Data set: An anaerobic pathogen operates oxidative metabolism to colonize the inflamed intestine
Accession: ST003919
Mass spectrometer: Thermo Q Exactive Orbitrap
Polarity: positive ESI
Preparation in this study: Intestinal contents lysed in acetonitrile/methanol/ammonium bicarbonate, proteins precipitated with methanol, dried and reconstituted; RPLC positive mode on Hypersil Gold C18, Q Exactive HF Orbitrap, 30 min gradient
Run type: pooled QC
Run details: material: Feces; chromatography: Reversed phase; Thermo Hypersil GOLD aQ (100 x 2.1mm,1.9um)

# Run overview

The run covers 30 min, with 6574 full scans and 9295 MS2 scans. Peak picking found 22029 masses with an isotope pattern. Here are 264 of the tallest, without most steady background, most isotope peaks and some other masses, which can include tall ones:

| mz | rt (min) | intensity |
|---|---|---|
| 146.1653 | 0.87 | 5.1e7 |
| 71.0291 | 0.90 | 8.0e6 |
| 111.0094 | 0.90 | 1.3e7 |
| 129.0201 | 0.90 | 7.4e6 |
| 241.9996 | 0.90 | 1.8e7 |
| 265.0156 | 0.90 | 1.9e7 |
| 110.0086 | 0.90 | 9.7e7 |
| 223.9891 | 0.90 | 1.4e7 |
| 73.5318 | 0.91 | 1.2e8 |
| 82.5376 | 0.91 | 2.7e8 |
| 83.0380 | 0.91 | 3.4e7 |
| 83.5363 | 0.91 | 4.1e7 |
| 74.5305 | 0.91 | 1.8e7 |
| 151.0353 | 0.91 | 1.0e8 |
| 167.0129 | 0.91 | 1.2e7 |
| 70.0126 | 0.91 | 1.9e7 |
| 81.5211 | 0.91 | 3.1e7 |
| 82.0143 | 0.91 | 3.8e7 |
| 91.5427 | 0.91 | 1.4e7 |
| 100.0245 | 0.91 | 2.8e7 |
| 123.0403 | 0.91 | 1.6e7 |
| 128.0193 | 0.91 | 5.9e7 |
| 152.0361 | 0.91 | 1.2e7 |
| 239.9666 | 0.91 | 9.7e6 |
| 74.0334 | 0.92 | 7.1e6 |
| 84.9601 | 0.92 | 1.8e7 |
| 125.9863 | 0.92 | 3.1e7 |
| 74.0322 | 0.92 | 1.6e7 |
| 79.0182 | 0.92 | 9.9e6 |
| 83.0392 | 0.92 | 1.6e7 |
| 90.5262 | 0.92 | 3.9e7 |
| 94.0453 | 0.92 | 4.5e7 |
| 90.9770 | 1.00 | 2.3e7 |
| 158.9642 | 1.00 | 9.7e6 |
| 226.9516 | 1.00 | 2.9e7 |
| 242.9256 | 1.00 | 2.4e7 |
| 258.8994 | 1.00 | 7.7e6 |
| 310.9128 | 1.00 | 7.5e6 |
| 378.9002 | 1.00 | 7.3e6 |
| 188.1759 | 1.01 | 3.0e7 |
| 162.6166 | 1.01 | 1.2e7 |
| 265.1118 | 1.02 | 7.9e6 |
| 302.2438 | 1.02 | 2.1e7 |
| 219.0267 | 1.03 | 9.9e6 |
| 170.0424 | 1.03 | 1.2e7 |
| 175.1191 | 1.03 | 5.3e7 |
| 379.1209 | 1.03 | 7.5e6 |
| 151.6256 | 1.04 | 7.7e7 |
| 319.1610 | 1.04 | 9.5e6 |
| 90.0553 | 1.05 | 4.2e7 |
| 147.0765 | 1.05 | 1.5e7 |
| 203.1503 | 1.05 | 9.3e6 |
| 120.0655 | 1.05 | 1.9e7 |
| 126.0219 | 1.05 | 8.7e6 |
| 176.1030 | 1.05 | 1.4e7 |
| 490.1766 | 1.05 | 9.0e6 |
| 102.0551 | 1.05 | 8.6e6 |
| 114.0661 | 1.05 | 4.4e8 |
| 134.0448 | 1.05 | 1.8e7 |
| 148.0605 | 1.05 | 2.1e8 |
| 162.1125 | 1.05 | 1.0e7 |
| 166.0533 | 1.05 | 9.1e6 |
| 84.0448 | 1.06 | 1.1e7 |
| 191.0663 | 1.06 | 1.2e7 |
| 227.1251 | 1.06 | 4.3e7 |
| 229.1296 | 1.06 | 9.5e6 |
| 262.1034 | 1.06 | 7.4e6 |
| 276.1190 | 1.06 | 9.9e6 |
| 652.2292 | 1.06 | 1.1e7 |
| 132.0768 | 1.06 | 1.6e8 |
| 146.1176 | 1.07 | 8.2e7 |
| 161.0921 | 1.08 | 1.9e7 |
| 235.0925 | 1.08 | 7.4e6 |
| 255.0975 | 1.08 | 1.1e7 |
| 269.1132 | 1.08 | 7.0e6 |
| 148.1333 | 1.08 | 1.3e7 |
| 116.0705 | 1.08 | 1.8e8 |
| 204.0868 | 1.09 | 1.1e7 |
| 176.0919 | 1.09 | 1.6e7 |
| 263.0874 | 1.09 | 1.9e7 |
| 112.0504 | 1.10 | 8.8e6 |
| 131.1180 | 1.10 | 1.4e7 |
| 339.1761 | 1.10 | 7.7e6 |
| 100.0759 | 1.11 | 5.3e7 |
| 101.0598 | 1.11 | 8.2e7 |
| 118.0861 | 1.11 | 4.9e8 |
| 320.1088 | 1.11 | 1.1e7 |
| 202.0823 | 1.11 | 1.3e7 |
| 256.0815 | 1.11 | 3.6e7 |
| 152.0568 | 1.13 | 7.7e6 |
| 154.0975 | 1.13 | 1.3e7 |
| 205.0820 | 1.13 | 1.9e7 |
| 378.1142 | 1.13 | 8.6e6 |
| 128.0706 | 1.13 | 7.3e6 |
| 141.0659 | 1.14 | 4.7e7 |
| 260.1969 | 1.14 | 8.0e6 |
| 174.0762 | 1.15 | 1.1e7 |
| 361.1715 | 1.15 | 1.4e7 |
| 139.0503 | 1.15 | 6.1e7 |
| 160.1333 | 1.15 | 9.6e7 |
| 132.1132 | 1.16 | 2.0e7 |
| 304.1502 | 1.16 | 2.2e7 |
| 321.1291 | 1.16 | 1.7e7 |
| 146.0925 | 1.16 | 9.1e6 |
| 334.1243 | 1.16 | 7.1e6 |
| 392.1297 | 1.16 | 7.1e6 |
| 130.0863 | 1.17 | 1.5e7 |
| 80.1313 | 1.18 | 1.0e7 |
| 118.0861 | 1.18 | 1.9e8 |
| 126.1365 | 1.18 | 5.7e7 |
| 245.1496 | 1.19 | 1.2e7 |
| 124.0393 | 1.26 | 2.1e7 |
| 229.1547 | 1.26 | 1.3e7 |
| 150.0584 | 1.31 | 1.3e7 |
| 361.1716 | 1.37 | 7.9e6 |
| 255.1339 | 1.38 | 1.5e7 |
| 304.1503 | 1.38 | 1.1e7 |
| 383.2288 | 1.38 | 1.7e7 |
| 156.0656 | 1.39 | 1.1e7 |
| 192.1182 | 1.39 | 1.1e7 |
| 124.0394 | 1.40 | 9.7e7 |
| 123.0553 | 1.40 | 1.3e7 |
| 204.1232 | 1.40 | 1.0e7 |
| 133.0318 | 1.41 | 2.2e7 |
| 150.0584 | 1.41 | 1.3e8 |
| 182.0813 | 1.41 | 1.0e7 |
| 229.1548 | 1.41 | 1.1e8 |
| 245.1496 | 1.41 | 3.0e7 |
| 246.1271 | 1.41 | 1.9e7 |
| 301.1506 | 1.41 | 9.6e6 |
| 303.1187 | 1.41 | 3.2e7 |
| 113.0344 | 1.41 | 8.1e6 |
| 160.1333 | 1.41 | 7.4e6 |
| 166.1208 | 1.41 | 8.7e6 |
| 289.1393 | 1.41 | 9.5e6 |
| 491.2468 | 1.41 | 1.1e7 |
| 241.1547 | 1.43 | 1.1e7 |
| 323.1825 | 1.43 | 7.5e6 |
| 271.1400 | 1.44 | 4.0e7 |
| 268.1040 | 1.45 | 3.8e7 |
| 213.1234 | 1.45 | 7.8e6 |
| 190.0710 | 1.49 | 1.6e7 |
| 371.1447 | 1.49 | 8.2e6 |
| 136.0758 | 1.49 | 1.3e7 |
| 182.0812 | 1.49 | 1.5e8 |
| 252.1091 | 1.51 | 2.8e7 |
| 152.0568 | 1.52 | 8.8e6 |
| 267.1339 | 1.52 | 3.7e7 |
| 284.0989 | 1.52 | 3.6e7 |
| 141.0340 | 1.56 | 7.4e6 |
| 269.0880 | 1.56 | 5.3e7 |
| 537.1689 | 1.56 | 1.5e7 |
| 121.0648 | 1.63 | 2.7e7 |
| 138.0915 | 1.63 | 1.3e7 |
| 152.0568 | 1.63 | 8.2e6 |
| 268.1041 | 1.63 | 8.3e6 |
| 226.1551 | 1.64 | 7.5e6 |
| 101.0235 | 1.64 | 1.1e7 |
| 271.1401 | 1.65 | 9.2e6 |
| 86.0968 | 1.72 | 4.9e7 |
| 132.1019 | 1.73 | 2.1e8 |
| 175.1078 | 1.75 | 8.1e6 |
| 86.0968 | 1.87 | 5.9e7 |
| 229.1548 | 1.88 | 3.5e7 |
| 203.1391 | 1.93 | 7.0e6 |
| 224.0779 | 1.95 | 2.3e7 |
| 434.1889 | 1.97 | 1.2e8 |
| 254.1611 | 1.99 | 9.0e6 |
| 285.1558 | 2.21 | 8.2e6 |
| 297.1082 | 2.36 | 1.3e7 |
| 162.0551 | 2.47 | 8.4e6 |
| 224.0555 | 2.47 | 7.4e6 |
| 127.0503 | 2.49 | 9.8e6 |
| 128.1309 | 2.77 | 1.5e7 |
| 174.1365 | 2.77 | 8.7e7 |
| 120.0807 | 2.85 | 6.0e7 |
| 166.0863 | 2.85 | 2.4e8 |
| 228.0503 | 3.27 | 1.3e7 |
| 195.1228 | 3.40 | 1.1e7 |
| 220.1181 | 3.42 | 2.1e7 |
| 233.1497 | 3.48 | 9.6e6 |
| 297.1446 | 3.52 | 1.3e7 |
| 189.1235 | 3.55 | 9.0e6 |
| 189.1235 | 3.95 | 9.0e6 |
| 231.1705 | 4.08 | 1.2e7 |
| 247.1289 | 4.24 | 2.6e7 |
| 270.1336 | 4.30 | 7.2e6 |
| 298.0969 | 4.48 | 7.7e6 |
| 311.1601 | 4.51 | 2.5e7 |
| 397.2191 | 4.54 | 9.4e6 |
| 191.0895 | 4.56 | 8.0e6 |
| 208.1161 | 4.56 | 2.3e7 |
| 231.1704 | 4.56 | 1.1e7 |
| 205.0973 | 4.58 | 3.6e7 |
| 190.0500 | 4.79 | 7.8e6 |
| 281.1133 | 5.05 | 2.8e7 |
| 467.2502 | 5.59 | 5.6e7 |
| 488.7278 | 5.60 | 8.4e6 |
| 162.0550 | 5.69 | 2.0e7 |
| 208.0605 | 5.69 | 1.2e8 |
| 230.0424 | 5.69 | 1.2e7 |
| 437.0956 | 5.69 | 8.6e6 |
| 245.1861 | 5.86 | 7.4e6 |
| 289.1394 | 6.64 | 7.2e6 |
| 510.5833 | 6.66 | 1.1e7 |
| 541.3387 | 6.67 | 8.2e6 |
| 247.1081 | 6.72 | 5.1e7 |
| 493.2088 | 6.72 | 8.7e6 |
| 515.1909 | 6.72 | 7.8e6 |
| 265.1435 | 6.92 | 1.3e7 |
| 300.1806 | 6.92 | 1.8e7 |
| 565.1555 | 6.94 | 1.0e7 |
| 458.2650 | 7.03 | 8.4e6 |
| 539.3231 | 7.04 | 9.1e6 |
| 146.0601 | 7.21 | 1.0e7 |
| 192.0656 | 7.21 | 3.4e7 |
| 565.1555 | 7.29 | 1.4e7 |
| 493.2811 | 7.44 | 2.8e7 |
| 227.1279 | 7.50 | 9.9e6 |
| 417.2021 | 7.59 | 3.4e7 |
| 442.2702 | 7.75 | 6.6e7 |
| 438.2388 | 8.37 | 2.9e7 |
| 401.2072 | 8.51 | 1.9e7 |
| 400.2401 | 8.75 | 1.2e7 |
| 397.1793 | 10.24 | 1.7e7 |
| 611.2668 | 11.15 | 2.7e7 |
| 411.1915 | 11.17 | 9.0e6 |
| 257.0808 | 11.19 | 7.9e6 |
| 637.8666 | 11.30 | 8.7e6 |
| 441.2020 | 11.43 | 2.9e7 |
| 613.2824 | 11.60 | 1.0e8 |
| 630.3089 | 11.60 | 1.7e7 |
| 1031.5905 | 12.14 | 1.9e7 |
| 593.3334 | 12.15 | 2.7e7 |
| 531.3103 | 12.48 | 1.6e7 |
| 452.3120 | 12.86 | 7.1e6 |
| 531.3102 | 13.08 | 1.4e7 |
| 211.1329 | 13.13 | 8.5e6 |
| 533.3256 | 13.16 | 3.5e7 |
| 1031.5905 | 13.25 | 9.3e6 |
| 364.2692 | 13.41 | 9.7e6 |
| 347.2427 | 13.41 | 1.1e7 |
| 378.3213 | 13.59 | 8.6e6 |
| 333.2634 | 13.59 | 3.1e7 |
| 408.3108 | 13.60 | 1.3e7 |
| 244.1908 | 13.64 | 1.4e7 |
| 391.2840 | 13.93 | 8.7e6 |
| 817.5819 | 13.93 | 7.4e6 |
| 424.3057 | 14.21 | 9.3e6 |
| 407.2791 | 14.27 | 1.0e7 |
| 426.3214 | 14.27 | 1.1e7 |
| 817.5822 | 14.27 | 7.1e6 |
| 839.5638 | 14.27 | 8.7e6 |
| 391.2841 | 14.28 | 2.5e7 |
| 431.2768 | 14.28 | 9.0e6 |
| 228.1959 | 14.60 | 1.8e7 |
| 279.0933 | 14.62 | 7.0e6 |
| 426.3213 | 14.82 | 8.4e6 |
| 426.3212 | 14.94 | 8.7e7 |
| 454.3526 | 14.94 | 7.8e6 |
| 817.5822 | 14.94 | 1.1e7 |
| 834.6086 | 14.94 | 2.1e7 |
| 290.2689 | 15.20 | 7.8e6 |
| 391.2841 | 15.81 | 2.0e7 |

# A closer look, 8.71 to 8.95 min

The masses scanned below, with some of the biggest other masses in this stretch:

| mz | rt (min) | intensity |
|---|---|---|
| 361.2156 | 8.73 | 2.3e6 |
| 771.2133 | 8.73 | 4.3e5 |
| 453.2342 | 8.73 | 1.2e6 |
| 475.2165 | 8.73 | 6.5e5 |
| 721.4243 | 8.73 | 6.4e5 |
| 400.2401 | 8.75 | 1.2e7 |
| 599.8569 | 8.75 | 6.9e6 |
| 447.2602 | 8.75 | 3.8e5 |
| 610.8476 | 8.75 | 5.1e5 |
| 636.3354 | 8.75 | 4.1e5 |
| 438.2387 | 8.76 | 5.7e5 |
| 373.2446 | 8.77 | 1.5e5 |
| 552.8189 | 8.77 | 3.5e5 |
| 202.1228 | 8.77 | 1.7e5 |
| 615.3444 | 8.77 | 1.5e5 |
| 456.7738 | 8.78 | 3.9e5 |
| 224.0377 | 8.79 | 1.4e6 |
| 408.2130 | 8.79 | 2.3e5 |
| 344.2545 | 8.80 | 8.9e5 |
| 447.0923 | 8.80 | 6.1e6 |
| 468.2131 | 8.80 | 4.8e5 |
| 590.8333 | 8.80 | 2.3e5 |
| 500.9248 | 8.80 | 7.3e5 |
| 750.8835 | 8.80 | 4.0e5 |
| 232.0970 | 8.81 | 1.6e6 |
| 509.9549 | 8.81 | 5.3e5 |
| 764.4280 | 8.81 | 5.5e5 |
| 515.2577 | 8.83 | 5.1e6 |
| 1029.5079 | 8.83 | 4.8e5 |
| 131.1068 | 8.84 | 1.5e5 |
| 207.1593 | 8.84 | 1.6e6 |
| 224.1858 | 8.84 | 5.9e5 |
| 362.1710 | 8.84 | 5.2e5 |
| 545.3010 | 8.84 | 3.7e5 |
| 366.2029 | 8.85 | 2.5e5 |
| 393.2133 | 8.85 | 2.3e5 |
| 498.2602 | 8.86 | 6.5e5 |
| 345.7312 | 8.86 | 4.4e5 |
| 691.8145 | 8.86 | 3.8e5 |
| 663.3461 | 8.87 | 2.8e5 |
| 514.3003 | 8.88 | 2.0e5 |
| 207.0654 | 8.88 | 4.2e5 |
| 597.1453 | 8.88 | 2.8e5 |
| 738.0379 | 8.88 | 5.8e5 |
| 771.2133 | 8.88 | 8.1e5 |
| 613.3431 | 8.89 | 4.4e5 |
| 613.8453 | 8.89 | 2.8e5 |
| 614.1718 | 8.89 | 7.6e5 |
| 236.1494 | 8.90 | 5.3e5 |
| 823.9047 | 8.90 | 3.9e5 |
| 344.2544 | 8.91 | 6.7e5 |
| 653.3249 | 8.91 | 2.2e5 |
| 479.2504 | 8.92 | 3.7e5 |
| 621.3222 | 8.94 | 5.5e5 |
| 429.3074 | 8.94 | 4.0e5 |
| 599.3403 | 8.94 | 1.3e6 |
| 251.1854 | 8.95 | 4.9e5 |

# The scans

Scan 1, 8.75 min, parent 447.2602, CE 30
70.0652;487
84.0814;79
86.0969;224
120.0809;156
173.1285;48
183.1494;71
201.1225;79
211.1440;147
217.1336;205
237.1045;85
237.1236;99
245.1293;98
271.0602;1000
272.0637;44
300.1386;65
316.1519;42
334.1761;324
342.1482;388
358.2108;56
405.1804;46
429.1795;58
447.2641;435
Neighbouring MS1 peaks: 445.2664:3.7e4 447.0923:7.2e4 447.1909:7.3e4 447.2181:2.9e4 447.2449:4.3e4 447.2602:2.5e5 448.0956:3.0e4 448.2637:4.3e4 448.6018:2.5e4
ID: Best ion formula, uncertain: C23H35N4O5+. Another ion of the same compound would help confirm this.
Assigned peaks:
  m/z 70.0652 C4H8N+
  m/z 84.0814 C5H10N+
  m/z 86.0969 C5H12N+
  m/z 120.0809 C8H10N+
  m/z 173.1285 C8H17N2O2+
  m/z 183.1494 C10H19N2O+
  m/z 211.1440 C11H19N2O2+
  m/z 217.1336 C13H17N2O+
  m/z 237.1236 C12H17N2O3+
  m/z 245.1293 C14H17N2O2+
  m/z 300.1386 C21H18NO+
  m/z 334.1761 C17H24N3O4+
  m/z 447.2641 precursor

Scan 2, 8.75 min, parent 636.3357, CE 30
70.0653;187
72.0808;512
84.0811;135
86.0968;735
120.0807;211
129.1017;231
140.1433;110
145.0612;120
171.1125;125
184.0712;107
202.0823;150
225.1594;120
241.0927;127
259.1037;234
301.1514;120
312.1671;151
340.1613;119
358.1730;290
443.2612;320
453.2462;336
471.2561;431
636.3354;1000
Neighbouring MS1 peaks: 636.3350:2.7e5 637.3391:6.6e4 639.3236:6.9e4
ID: Best ion formula, uncertain: C29H46N7O9+.
Assigned peaks:
  m/z 70.0653 C4H8N+
  m/z 72.0808 C4H10N+
  m/z 84.0811 C5H10N+
  m/z 86.0968 C5H12N+
  m/z 120.0807 C8H10N+
  m/z 129.1017 C6H13N2O+
  m/z 140.1433 C9H18N+
  m/z 145.0612 C5H9N2O3+
  m/z 171.1125 C8H15N2O2+
  m/z 184.0712 C7H10N3O3+
  m/z 202.0823 C7H12N3O4+
  m/z 225.1594 C12H21N2O2+
  m/z 259.1037 C9H15N4O5+
  m/z 301.1514 C12H21N4O5+
  m/z 312.1671 C13H22N5O4+
  m/z 358.1730 C14H24N5O6+
  m/z 443.2612 C19H35N6O6+
  m/z 453.2462 C20H33N6O6+
  m/z 471.2561 C20H35N6O7+
  m/z 636.3354 precursor

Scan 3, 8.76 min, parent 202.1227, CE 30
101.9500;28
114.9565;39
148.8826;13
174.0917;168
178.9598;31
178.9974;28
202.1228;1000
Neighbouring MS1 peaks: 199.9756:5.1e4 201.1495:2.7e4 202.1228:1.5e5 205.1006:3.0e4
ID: Best ion formula, uncertain: C13H16NO+.
Assigned peaks:
  m/z 174.0917 C11H12NO+
  m/z 202.1228 precursor

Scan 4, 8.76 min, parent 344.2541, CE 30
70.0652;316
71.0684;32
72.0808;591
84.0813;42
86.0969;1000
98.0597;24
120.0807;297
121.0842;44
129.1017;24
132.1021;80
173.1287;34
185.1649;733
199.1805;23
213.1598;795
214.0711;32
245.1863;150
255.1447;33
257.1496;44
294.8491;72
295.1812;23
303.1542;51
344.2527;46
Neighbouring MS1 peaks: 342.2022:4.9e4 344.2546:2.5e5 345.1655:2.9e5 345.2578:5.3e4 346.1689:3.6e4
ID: Likely formula C17H33N3O4 ([M+H]+, ion C17H34N3O4+). Class: Polypeptides.
Assigned peaks:
  m/z 70.0652 C4H8N+
  m/z 72.0808 C4H10N+
  m/z 84.0813 C5H10N+
  m/z 86.0969 C5H12N+
  m/z 120.0807 C8H10N+
  m/z 132.1021 C6H14NO2+
  m/z 185.1649 C10H21N2O+
  m/z 213.1598 C11H21N2O2+
  m/z 245.1863 C12H25N2O3+
  m/z 257.1496 C12H21N2O4+
  m/z 344.2527 precursor
Chance of each structure for C17H33N3O4 [M+H]+:
  Val-Ile-Ile, CCC(C)C(NC(=O)C(NC(=O)C(N)C(C)C)C(C)CC)C(=O)O, p=6%
  Val-Ile-Leu, CCC(C)C(NC(=O)C(N)C(C)C)C(=O)NC(CC(C)C)C(=O)O, p=4%
  Val-Leu-Ile, CCC(C)C(NC(=O)C(CC(C)C)NC(=O)C(N)C(C)C)C(=O)O, p=3%
  something else, p=87%

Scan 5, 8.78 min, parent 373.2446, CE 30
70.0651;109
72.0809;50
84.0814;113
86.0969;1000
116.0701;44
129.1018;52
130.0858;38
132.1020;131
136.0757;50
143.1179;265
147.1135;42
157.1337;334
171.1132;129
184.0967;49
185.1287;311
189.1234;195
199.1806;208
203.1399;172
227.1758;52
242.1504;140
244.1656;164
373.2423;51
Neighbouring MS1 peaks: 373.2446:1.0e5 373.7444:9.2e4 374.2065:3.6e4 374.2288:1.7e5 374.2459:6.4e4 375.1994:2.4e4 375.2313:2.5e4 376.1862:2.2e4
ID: Small ions: 171.1132 C8H15N2O2+, 157.1337 C8H17N2O+, 143.1179 C7H15N2O+, 132.1020 C6H14NO2+, 86.0969 C5H12N+, 84.0814 C5H10N+, 72.0809 C4H10N+, 70.0651 C4H8N+.

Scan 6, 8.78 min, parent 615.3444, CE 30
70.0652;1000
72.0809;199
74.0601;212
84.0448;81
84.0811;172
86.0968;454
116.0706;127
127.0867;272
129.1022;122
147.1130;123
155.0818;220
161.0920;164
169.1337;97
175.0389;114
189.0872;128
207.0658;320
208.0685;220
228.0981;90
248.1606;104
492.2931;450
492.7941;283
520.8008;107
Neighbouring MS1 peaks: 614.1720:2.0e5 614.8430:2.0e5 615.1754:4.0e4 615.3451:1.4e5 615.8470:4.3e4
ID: Small ions: 169.1337 C9H17N2O+, 161.0920 C6H13N2O3+, 155.0818 C7H11N2O2+, 147.1130 C6H15N2O2+, 129.1022 C6H13N2O+, 127.0867 C6H11N2O+, 116.0706 C5H10NO2+, 86.0968 C5H12N+, 84.0811 C5H10N+, 84.0448 C4H6NO+, 74.0601 C3H8NO+, 72.0809 C4H10N+, 70.0652 C4H8N+. The spectrum may be mixed.

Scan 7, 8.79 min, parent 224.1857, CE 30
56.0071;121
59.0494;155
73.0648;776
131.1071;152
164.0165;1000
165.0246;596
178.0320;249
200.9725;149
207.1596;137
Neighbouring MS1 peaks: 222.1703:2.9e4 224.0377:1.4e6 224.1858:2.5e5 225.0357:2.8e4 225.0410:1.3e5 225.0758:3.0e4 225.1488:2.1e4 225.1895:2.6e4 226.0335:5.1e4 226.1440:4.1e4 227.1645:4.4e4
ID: Composition C10H26NO4+; not identified further. A better scan would help confirm this. The spectrum may be mixed.

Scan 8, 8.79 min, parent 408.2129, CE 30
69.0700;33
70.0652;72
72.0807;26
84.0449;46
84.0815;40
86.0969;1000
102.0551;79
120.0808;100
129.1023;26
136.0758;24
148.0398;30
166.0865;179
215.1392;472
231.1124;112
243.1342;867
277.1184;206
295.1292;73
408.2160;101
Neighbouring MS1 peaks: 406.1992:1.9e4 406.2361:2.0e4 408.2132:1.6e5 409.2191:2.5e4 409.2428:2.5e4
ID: [M+H]+ of C20H29N3O6; a weak lead is Ile-Glu-Phe, CCC(C)C(N)C(=O)NC(CCC(=O)O)C(=O)NC(Cc1ccccc1)C(=O)O or something close to it.
Assigned peaks:
  m/z 70.0652 C4H8N+
  m/z 84.0449 C4H6NO+
  m/z 84.0815 C5H10N+
  m/z 86.0969 C5H12N+
  m/z 102.0551 C4H8NO2+
  m/z 120.0808 C8H10N+
  m/z 166.0865 C9H12NO2+
  m/z 215.1392 C10H19N2O3+
  m/z 231.1124 C13H15N2O2+
  m/z 243.1342 C11H19N2O4+
  m/z 277.1184 C14H17N2O4+
  m/z 295.1292 C14H19N2O5+
  m/z 408.2160 precursor
Chance of each structure for C20H29N3O6 [M+H]+:
  Ile-Glu-Phe, CCC(C)C(N)C(=O)NC(CCC(=O)O)C(=O)NC(Cc1ccccc1)C(=O)O, p=34%
  Leu-Glu-Phe, CC(C)CC(N)C(=O)NC(CCC(=O)O)C(=O)NC(Cc1ccccc1)C(=O)O, p=9%
  Glu-Ile-Phe, CCC(C)C(NC(=O)C(N)CCC(=O)O)C(=O)NC(Cc1ccccc1)C(=O)O, p=4%
  something else, p=53%

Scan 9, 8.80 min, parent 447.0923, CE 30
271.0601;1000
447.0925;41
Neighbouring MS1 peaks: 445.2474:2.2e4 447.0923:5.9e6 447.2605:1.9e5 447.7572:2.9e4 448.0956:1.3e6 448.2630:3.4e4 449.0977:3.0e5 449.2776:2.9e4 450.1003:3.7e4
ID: Likely formula C21H18O11 ([M+H]+, ion C21H19O11+). A better scan would help confirm this.
Assigned peaks:
  m/z 271.0601 C15H11O5+
  m/z 447.0925 precursor

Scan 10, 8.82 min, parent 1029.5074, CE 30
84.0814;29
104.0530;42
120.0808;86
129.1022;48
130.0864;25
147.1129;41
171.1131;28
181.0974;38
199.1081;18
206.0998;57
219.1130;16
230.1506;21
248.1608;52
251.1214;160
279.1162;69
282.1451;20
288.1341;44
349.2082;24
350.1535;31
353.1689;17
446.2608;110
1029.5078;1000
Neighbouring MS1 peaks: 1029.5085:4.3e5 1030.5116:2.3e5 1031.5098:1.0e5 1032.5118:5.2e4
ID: Best ion formula, uncertain: C48H73N10O13S+.
Assigned peaks:
  m/z 84.0814 C5H10N+
  m/z 104.0530 C4H10NS+
  m/z 120.0808 C8H10N+
  m/z 129.1022 C6H13N2O+
  m/z 130.0864 C6H12NO2+
  m/z 147.1129 C6H15N2O2+
  m/z 171.1131 C8H15N2O2+
  m/z 230.1506 C10H20N3O3+
  m/z 248.1608 C10H22N3O4+
  m/z 349.2082 C14H29N4O6+
  m/z 1029.5078 precursor
Chance of each structure for C48H72N10O13S [M+H]+:
  CSCCC(N)C(=O)NC(Cc1ccccc1)C(=O)NC(C)C(=O)NC(CO)C(=O)NC(Cc1ccccc1)C(=O)N1CCCC1C(=O)NC(C(=O)NC(C(=O)NC(CCCCN)C(=O)O)C(C)O)C(C)O (in silico), p=12%
  something else, p=88%

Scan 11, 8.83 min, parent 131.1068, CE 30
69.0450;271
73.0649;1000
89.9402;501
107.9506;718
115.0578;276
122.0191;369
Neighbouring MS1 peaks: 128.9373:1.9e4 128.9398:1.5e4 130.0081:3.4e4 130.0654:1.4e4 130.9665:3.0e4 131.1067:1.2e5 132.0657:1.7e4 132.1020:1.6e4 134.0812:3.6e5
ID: Best ion formula, uncertain: C7H15O2+. Some main peaks are unassigned, so the spectrum may be mixed.

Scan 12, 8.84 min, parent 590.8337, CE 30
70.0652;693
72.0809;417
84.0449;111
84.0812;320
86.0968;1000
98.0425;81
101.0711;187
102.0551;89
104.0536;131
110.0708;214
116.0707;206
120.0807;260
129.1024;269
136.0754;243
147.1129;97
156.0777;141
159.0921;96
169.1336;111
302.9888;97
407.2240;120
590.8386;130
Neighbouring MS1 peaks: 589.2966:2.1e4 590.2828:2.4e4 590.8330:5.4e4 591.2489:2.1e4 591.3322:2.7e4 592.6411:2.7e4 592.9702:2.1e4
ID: Small ions: 169.1336 C9H17N2O+, 159.0921 C10H11N2+, 147.1129 C6H15N2O2+, 136.0754 C8H10NO+, 129.1024 C6H13N2O+, 120.0807 C8H10N+, 116.0707 C5H10NO2+, 102.0551 C4H8NO2+, 101.0711 C4H9N2O+, 86.0968 C5H12N+, 84.0812 C5H10N+, 84.0449 C4H6NO+, 72.0809 C4H10N+, 70.0652 C4H8N+. The spectrum may be mixed.

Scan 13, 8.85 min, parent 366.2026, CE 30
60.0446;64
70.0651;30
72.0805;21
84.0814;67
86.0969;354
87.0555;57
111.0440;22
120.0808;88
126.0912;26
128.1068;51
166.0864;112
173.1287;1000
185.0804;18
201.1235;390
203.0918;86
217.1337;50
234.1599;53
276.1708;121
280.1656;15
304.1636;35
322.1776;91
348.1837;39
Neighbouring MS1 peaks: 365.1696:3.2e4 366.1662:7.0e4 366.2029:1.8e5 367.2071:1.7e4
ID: [M+H]+ of C18H27N3O5; a weak lead is Ser-Leu-Phe, CC(C)CC(NC(=O)C(N)CO)C(=O)NC(Cc1ccccc1)C(=O)O or something close to it. Class: Polypeptides.
Assigned peaks:
  m/z 60.0446 C2H6NO+
  m/z 84.0814 C5H10N+
  m/z 86.0969 C5H12N+
  m/z 87.0555 C3H7N2O+
  m/z 120.0808 C8H10N+
  m/z 128.1068 C7H14NO+
  m/z 166.0864 C9H12NO2+
  m/z 173.1287 C8H17N2O2+
  m/z 201.1235 C9H17N2O3+
  m/z 203.0918 C9H15O5+
  m/z 217.1337 C13H17N2O+
  m/z 234.1599 C13H20N3O+
  m/z 276.1708 C15H22N3O2+
Chance of each structure for C18H27N3O5 [M+H]+:
  Ser-Leu-Phe, CC(C)CC(NC(=O)C(N)CO)C(=O)NC(Cc1ccccc1)C(=O)O, p=26%
  Ser-Ile-Phe, CCC(C)C(NC(=O)C(N)CO)C(=O)NC(Cc1ccccc1)C(=O)O, p=7%
  something else, p=67%

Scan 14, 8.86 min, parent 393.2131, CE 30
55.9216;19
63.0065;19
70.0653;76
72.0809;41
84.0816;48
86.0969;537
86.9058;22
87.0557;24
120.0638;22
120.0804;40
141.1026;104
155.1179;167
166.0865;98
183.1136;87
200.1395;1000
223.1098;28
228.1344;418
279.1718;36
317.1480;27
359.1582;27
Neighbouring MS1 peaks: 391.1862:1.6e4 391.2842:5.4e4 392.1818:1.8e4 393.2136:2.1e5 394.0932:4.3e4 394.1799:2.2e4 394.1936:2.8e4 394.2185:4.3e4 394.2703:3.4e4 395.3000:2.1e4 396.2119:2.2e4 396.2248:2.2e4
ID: [M+H]+ of C19H28N4O5; a weak lead is Asn-Ile-Phe, CCC(C)C(NC(=O)C(N)CC(N)=O)C(=O)NC(Cc1ccccc1)C(=O)O or something close to it. Class: Polypeptides.
Assigned peaks:
  m/z 70.0653 C4H8N+
  m/z 72.0809 C4H10N+
  m/z 84.0816 C5H10N+
  m/z 86.0969 C5H12N+
  m/z 141.1026 C7H13N2O+
  m/z 155.1179 C8H15N2O+
  m/z 166.0865 C9H12NO2+
  m/z 183.1136 C9H15N2O2+
  m/z 200.1395 C9H18N3O2+
  m/z 228.1344 C10H18N3O3+
Chance of each structure for C19H28N4O5 [M+H]+:
  Asn-Ile-Phe, CCC(C)C(NC(=O)C(N)CC(N)=O)C(=O)NC(Cc1ccccc1)C(=O)O, p=9%
  Asn-Leu-Phe, CC(C)CC(NC(=O)C(N)CC(N)=O)C(=O)NC(Cc1ccccc1)C(=O)O, p=8%
  something else, p=83%

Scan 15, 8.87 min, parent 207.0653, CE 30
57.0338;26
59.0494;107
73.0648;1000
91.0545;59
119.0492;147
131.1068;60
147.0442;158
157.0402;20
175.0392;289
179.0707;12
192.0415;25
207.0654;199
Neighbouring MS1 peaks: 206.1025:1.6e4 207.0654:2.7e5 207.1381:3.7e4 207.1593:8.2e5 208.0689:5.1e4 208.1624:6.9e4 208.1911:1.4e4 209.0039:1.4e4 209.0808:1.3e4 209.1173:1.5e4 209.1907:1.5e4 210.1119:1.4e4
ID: Composition C11H11O4+; not identified further. The spectrum may be mixed.

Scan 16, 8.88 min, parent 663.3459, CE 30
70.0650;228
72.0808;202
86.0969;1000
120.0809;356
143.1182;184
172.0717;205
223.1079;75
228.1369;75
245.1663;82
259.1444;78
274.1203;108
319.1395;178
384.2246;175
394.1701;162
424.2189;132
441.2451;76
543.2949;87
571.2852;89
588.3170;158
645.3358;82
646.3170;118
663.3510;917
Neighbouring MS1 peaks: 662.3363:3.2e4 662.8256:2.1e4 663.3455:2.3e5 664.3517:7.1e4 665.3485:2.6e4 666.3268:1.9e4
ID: Small ions: 172.0717 C6H10N3O3+, 143.1182 C7H15N2O+, 120.0809 C8H10N+, 86.0969 C5H12N+, 72.0808 C4H10N+, 70.0650 C4H8N+. Formula candidates: C30H47N8O9+, score 0.22.

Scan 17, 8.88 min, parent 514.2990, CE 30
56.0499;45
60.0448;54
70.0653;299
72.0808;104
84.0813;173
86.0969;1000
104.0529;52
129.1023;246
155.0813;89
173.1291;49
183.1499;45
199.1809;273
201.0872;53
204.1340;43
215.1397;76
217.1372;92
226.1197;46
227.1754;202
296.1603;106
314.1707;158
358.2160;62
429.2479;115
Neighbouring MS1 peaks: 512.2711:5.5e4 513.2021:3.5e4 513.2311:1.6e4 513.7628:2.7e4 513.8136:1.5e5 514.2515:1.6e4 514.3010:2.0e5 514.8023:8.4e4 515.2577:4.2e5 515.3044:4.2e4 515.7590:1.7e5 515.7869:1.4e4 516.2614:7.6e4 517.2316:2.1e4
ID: Best ion formula, uncertain: C22H40N7O7+. The call may need more than this one scan. The spectrum may be mixed.
Assigned peaks:
  m/z 56.0499 C3H6N+
  m/z 60.0448 C2H6NO+
  m/z 70.0653 C4H8N+
  m/z 72.0808 C4H10N+
  m/z 84.0813 C5H10N+
  m/z 86.0969 C5H12N+
  m/z 129.1023 C6H13N2O+
  m/z 155.0813 C7H11N2O2+
  m/z 173.1291 C8H17N2O2+
  m/z 183.1499 C10H19N2O+
  m/z 199.1809 C11H23N2O+
  m/z 201.0872 C8H13N2O4+
  m/z 204.1340 C8H18N3O3+
  m/z 215.1397 C10H19N2O3+
  m/z 226.1197 C10H16N3O3+
  m/z 227.1754 C12H23N2O2+
  m/z 296.1603 C14H22N3O4+
  m/z 314.1707 C14H24N3O5+

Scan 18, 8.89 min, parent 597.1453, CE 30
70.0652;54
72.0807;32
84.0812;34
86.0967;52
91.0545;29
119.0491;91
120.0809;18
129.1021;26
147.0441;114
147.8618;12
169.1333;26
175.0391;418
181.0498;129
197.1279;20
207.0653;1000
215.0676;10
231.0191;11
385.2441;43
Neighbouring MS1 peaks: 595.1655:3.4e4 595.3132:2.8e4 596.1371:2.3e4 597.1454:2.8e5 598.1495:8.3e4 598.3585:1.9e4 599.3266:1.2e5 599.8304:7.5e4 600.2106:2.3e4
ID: Best ion formula, uncertain: C26H29O16+. Another ion of the same compound would help confirm this.
Assigned peaks:
  m/z 119.0491 C8H7O+
  m/z 147.0441 C9H7O2+
  m/z 175.0391 C10H7O3+
  m/z 181.0498 C9H9O4+
  m/z 207.0653 C11H11O4+

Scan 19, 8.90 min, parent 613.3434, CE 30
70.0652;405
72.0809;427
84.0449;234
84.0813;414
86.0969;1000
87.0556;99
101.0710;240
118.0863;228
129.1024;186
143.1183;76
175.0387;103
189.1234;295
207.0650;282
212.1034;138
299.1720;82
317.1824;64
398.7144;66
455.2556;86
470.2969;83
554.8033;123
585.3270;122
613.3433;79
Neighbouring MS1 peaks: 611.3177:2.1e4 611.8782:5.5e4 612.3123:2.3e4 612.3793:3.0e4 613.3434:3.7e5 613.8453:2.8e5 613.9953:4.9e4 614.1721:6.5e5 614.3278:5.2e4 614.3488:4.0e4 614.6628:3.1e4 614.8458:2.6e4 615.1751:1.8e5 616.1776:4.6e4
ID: Small ions: 143.1183 C7H15N2O+, 129.1024 C6H13N2O+, 118.0863 C5H12NO2+, 101.0710 C4H9N2O+, 87.0556 C3H7N2O+, 86.0969 C5H12N+, 84.0813 C5H10N+, 84.0449 C4H6NO+, 72.0809 C4H10N+, 70.0652 C4H8N+.

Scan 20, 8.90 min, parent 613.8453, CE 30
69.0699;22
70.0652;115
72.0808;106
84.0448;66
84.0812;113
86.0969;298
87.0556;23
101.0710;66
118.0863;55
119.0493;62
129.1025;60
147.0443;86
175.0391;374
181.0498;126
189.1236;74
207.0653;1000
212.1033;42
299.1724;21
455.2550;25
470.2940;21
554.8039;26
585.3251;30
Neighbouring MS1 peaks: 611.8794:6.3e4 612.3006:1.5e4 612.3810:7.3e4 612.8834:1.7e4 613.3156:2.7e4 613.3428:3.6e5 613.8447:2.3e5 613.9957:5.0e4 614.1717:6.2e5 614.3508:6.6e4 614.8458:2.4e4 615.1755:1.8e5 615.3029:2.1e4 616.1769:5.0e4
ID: Small ions: 129.1025 C6H13N2O+, 118.0863 C5H12NO2+, 101.0710 C4H9N2O+, 86.0969 C5H12N+, 84.0812 C5H10N+, 84.0448 C4H6NO+, 72.0808 C4H10N+, 70.0652 C4H8N+. The spectrum may be mixed.

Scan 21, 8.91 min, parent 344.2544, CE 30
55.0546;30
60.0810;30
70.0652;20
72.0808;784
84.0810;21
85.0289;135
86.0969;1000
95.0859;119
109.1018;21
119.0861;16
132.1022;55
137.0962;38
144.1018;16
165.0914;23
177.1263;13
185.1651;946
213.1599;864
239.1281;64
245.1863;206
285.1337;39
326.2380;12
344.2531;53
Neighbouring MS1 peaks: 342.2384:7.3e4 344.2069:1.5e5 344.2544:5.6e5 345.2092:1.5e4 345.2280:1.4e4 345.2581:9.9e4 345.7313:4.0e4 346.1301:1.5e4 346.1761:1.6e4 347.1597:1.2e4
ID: Likely formula C17H33N3O4 ([M+H]+, ion C17H34N3O4+). Class: Polypeptides.
Assigned peaks:
  m/z 72.0808 C4H10N+
  m/z 85.0289 C4H5O2+
  m/z 86.0969 C5H12N+
  m/z 95.0859 C7H11+
  m/z 132.1022 C6H14NO2+
  m/z 185.1651 C10H21N2O+
  m/z 213.1599 C11H21N2O2+
  m/z 245.1863 C12H25N2O3+
  m/z 344.2531 precursor
Chance of each structure for C17H33N3O4 [M+H]+:
  Val-Ile-Ile, CCC(C)C(NC(=O)C(NC(=O)C(N)C(C)C)C(C)CC)C(=O)O, p=6%
  Val-Ile-Leu, CCC(C)C(NC(=O)C(N)C(C)C)C(=O)NC(CC(C)C)C(=O)O, p=4%
  Val-Leu-Ile, CCC(C)C(NC(=O)C(CC(C)C)NC(=O)C(N)C(C)C)C(=O)O, p=3%
  something else, p=87%

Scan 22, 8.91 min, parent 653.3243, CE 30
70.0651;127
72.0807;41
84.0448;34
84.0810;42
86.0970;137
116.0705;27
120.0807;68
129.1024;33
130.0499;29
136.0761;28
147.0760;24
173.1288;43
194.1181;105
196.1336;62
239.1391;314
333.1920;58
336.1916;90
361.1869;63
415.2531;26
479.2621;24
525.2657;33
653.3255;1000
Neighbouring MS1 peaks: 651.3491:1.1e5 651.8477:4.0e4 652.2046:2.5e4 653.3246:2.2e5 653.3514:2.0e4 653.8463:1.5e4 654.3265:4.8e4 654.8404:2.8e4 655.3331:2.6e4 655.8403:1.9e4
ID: Formula candidates: C27H49N4O14+, score 0.71. The first would be C27H48N4O14 as [M+H]+. Under C27H49N4O14+: assigned product ions: 525.2657 C22H41N2O12+, 361.1869 C17H29O8+, 336.1916 C17H26N3O4+, 239.1391 C12H19N2O3+, 196.1336 C11H18NO2+, 194.1181 C11H16NO2+, 173.1288 C8H17N2O2+, 147.0760 C5H11N2O3+, 136.0761 C8H10NO+, 130.0499 C5H8NO3+, 129.1024 C6H13N2O+, 120.0807 C8H10N+, 116.0705 C5H10NO2+, 86.0970 C5H12N+, 84.0810 C5H10N+, 84.0448 C4H6NO+, 72.0807 C4H10N+, 70.0651 C4H8N+.

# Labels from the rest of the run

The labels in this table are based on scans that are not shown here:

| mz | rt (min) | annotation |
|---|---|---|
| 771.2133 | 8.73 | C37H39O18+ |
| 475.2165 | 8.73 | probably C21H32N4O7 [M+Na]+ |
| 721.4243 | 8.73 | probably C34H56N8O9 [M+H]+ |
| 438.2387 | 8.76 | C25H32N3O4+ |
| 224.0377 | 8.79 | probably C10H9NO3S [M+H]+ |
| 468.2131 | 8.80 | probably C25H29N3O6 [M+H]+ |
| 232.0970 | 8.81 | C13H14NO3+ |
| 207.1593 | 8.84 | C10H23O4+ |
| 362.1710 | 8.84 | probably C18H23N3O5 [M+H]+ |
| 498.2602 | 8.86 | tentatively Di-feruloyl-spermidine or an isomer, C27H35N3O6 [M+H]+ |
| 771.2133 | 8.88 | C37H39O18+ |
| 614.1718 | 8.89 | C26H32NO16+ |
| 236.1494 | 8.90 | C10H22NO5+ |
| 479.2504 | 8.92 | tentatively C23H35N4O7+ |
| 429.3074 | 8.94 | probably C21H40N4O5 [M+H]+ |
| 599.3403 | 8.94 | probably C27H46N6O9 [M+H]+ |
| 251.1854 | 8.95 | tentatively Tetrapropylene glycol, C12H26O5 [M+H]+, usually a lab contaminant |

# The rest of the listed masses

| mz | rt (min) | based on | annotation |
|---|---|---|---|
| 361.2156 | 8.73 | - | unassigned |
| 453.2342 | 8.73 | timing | probably [M+H]+ of the molecule that gives 475.2165 (C21H32N4O7) |
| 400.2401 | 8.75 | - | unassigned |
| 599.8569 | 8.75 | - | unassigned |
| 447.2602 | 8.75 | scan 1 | tentatively C23H35N4O5+ |
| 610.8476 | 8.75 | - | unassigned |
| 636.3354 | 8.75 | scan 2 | tentatively C29H46N7O9+ |
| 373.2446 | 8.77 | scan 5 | unassigned |
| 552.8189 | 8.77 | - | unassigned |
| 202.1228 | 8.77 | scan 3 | tentatively C13H16NO+ |
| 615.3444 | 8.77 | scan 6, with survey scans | probably an isotope peak of 614.8429 |
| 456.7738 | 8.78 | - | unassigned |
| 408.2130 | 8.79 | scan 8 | tentatively Ile-Glu-Phe or an isomer, C20H29N3O6 [M+H]+ |
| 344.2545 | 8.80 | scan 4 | probably C17H33N3O4 [M+H]+ |
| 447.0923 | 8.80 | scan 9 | probably C21H18O11 [M+H]+ |
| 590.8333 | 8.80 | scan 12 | unassigned |
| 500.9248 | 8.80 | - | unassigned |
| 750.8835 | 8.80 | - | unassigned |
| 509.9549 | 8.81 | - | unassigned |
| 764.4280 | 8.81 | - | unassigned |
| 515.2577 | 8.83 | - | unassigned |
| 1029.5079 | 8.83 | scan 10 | tentatively C48H73N10O13S+ |
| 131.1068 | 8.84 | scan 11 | tentatively C7H15O2+ (the spectrum may be mixed) |
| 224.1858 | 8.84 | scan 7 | probably C10H26NO4+ (the spectrum may be mixed) |
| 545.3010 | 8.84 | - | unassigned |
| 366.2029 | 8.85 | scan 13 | tentatively Ser-Leu-Phe or an isomer, C18H27N3O5 [M+H]+ |
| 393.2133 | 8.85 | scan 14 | tentatively Asn-Ile-Phe or an isomer, C19H28N4O5 [M+H]+ |
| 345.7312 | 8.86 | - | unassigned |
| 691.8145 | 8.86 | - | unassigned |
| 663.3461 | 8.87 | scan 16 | unassigned |
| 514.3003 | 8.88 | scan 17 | tentatively C22H40N7O7+ (the spectrum may be mixed) |
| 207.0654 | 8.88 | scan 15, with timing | C11H11O4+, probably an in-source fragment of the molecule that gives 597.1453 (tentatively C26H29O16+) |
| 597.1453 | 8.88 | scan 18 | tentatively C26H29O16+ |
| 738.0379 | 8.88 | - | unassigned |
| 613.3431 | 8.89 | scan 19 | unassigned |
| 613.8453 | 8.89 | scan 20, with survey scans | probably an isotope peak of 613.3431 |
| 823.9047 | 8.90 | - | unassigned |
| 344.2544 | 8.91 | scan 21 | probably C17H33N3O4 [M+H]+ |
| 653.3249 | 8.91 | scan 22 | unassigned |
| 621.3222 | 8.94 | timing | probably [M+Na]+ of the molecule that gives 599.3403 (C27H46N6O9) |

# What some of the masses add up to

- At 8.73 min, 2 masses probably come from one molecule, C21H32N4O7: 475.2165 [M+Na]+ and 453.2342 [M+H]+.
- At 8.94 min, 2 masses probably come from one molecule, C27H46N6O9: 599.3403 [M+H]+ and 621.3222 [M+Na]+.